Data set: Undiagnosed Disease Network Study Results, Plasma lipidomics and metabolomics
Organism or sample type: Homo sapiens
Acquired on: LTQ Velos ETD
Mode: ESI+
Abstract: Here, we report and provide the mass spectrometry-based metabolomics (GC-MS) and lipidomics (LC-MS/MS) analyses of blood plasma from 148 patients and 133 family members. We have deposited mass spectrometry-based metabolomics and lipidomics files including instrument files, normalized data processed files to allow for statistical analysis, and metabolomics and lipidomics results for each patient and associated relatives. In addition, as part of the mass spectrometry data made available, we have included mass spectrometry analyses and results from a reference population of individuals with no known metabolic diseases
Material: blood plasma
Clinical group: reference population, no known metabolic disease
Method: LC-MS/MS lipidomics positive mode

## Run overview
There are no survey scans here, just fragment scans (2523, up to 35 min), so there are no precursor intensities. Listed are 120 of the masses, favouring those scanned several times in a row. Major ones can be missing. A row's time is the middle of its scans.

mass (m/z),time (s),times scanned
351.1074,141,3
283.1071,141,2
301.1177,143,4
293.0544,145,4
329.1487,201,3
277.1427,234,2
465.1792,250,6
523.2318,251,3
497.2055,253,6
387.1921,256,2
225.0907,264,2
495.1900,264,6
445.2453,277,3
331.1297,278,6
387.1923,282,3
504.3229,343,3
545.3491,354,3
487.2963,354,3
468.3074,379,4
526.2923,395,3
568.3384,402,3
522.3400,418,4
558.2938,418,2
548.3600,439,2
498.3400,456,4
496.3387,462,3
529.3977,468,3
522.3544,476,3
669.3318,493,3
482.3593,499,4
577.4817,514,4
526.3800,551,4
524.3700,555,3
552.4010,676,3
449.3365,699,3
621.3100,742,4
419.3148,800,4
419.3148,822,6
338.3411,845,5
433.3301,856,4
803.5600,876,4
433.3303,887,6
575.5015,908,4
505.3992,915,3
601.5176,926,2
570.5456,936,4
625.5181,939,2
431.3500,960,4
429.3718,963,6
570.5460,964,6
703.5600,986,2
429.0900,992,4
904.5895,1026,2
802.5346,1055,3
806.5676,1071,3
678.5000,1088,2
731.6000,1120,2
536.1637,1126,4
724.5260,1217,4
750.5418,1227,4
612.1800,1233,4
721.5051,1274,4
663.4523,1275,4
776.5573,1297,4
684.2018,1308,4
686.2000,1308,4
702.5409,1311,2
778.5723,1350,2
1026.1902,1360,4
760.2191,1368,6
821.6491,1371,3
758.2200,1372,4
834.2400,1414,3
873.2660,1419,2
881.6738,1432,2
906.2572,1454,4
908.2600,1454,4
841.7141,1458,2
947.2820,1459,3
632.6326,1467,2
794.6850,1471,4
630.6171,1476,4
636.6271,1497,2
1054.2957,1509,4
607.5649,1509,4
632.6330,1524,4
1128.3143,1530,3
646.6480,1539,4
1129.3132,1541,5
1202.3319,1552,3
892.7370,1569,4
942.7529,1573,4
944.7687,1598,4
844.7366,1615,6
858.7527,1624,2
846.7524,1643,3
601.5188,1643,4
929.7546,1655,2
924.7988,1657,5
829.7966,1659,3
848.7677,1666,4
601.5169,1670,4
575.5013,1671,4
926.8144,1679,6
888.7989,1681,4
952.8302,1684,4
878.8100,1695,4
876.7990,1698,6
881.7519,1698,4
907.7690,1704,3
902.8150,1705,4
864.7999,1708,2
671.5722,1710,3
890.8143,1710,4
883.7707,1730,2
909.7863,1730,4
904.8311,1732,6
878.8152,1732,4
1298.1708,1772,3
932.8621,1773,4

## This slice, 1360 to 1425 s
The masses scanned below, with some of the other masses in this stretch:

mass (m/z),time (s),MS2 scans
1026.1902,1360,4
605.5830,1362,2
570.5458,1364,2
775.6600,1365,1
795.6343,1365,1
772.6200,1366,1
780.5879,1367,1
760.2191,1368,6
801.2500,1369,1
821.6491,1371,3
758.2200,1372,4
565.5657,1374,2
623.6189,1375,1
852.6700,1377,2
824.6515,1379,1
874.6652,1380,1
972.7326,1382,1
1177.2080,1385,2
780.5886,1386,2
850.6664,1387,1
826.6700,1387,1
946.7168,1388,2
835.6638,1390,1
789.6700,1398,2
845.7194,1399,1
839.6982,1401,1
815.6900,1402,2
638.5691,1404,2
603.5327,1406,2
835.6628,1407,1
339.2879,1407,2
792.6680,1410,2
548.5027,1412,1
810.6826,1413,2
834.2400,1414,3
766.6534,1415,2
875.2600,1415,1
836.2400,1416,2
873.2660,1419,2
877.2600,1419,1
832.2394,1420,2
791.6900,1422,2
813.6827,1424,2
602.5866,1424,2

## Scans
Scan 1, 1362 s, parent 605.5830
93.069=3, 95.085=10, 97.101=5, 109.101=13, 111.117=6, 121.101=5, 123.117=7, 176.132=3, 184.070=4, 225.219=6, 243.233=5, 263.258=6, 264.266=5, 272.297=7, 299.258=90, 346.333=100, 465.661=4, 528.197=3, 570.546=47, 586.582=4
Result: Losses from the precursor: H2O + NH3 to 570.546. Low-mass fragments fit 123.117 C9H15+, 121.101 C9H13+, 111.117 C8H15+, 109.101 C8H13+, 97.101 C7H13+, 95.085 C7H11+.

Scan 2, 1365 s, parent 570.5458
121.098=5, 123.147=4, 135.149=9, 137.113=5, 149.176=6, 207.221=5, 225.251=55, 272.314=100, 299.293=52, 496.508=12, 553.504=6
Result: Best ion formula, uncertain: C35H72NO4+. This scan alone may not settle the call.

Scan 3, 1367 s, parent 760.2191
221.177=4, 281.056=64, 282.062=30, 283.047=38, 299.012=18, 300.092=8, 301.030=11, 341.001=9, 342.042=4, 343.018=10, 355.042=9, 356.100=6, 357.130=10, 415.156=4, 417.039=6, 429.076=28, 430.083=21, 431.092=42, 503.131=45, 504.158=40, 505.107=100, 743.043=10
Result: Likely siloxane background ion. This scan alone may not settle the call.

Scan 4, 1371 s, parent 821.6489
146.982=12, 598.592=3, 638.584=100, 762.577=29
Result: Likely formula C46H91N2O6P ([M+Na]+, ion C46H91N2NaO6P+). Class: Sphingolipids.
Fragment ions:
m/z 146.982 C2H5NaO4P+
m/z 762.577 C43H82NNaO6P+

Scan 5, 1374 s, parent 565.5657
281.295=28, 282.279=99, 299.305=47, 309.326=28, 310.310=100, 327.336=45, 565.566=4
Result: [M+H]+ of C36H72N2O2; probably N-[2-(hexadecanoylamino)ethyl]octadecanamide, CCCCCCCCCCCCCCCCCC(=O)NCCNC(=O)CCCCCCCCCCCCCCC or a near isomer. Class: Fatty Acyls.
Fragment ions:
m/z 281.295 C18H37N2+
m/z 282.279 C18H36NO+
m/z 299.305 C18H39N2O+
m/z 309.326 C20H41N2+
m/z 310.310 C20H40NO+
m/z 327.336 C20H43N2O+
m/z 565.566 C36H73N2O2+ precursor

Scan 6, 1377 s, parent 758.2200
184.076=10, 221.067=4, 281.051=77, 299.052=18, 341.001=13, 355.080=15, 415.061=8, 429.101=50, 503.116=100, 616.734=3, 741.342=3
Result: Likely siloxane background ion. This scan alone may not settle the call.

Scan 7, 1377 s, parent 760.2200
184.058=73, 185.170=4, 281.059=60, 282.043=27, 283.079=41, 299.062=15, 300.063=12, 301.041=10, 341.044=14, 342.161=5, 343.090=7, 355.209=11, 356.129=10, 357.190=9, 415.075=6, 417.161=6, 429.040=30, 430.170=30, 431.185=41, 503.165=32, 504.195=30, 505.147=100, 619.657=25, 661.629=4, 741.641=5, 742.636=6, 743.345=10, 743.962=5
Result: Likely siloxane background ion. This scan alone may not settle the call.

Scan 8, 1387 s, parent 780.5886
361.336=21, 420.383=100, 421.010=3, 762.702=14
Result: Best ion formula, uncertain: C45H83NO7P+. Class: Glycerophospholipids. This scan alone may not settle the call.
Fragment ions:
m/z 420.383 C27H50NO2+

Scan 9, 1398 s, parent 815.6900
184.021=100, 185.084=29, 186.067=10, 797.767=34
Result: Best ion formula, uncertain: C47H94N2O6P+. What was isolated is the M+2 isotope of that ion.

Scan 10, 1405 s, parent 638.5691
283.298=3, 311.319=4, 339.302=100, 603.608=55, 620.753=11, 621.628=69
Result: Best ion formula, uncertain: C39H76NO5+. This scan alone may not settle the call. Much of the strong signal is not assigned to this ion.

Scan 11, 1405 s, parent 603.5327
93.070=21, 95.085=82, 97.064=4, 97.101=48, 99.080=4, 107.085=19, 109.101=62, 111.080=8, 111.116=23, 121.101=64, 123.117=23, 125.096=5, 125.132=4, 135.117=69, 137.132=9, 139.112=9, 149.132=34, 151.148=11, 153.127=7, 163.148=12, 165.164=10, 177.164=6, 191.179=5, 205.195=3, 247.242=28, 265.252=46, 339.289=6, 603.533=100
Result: Composition C39H71O4+; not identified further. Class: Glycerolipids.
Fragment ions:
m/z 93.070 C7H9+
m/z 95.085 C7H11+
m/z 97.064 C6H9O+
m/z 97.101 C7H13+
m/z 99.080 C6H11O+
m/z 107.085 C8H11+
m/z 109.101 C8H13+
m/z 111.080 C7H11O+
m/z 111.116 C8H15+
m/z 121.101 C9H13+
m/z 123.117 C9H15+
m/z 125.096 C8H13O+
m/z 125.132 C9H17+
m/z 135.117 C10H15+
m/z 137.132 C10H17+
m/z 139.112 C9H15O+
m/z 149.132 C11H17+
m/z 151.148 C11H19+
m/z 153.127 C10H17O+
m/z 163.148 C12H19+
m/z 165.164 C12H21+
m/z 177.164 C13H21+
m/z 191.179 C14H23+
m/z 205.195 C15H25+
m/z 247.242 C18H31+
m/z 265.252 C18H33O+
m/z 339.289 C21H39O3+
m/z 603.533 C39H71O4+ precursor

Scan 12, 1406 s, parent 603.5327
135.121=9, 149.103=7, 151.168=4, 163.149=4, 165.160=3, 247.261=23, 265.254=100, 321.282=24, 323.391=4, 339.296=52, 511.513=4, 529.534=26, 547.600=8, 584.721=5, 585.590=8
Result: Composition C39H71O4+; not identified further.

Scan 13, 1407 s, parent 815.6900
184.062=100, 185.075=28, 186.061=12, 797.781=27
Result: A weak lead: SM 42:2;O2, C47H93N2O6P, [M+H]+. What was isolated is the M+2 isotope of that ion.

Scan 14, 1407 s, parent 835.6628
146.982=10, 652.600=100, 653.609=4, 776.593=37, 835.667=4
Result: [M+Na]+ of SM 42:2;O2, C47H93N2O6P.
Fragment ions:
m/z 146.982 C2H5NaO4P+
m/z 776.593 C44H84NNaO6P+
m/z 835.667 C47H93N2NaO6P+ precursor

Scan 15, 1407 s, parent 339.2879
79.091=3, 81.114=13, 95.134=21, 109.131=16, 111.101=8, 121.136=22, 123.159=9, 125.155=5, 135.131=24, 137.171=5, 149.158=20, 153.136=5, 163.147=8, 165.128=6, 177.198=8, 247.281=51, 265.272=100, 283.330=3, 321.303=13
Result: Best ion formula, uncertain: C21H39O3+. This scan alone may not settle the call.

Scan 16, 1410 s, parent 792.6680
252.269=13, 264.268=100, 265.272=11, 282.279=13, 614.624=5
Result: Probably HexCer 42:2;O2, C48H91NO8, as [M+H-H2O]+.
Fragment ions:
m/z 252.269 C17H34N+
m/z 264.268 C18H34N+
m/z 282.279 C18H36NO+
m/z 614.624 C42H80NO+

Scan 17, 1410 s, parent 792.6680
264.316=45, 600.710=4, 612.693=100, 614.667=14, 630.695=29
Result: Best ion formula, uncertain: C48H90NO7+. This scan alone may not settle the call. Much of the strong signal is not assigned to this ion.

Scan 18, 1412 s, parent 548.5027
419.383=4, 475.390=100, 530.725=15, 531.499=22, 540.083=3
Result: Composition C35H66NO3+; not identified further. This scan alone may not settle the call. Much of the strong signal is not assigned to this ion.

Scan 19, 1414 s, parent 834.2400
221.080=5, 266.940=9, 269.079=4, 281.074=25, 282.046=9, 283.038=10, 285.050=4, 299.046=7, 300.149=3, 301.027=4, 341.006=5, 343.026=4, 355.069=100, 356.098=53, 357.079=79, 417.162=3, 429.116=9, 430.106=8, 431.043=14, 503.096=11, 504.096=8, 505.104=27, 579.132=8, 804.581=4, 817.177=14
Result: Likely siloxane background ion. This scan alone may not settle the call.

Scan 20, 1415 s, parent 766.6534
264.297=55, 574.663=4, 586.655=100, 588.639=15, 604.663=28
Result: Composition C46H88NO7+; not identified further. This scan alone may not settle the call.

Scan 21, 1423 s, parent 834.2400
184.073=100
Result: Likely siloxane background ion. This scan alone may not settle the call.

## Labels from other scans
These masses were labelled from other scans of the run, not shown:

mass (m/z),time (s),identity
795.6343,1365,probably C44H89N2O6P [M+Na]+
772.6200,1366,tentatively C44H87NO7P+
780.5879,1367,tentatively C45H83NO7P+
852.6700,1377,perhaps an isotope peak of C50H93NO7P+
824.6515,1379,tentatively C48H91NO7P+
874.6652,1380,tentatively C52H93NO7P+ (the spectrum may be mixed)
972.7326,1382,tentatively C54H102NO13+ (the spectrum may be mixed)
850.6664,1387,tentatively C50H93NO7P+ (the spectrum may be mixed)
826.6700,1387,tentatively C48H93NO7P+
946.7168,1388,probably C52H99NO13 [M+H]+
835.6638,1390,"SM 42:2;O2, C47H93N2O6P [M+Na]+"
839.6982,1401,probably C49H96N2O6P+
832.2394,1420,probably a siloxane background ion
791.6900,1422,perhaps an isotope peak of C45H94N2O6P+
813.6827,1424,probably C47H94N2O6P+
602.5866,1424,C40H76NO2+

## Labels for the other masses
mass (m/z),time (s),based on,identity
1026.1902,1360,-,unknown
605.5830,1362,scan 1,unknown
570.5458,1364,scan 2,tentatively C35H72NO4+
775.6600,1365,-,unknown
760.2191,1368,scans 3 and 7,probably a siloxane background ion
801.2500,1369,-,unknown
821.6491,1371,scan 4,probably C46H91N2O6P [M+Na]+
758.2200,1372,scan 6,probably a siloxane background ion
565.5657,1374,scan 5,"likely N-[2-(hexadecanoylamino)ethyl]octadecanamide or an isomer, C36H72N2O2 [M+H]+, usually a lab contaminant"
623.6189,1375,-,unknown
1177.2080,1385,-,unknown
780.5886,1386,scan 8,tentatively C45H83NO7P+
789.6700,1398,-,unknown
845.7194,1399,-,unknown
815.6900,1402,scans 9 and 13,perhaps an isotope peak of C47H94N2O6P+
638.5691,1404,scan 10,tentatively C39H76NO5+ (the spectrum may be mixed)
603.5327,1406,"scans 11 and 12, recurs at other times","C39H71O4+ (perhaps background, or a peak's tail)"
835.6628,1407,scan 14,"SM 42:2;O2, C47H93N2O6P [M+Na]+"
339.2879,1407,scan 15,tentatively C21H39O3+
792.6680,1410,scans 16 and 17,"likely HexCer 42:2;O2, C48H91NO8 [M+H-H2O]+"
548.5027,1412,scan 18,probably C35H66NO3+ (the spectrum may be mixed)
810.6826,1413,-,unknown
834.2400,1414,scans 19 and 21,probably a siloxane background ion
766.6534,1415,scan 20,probably C46H88NO7+
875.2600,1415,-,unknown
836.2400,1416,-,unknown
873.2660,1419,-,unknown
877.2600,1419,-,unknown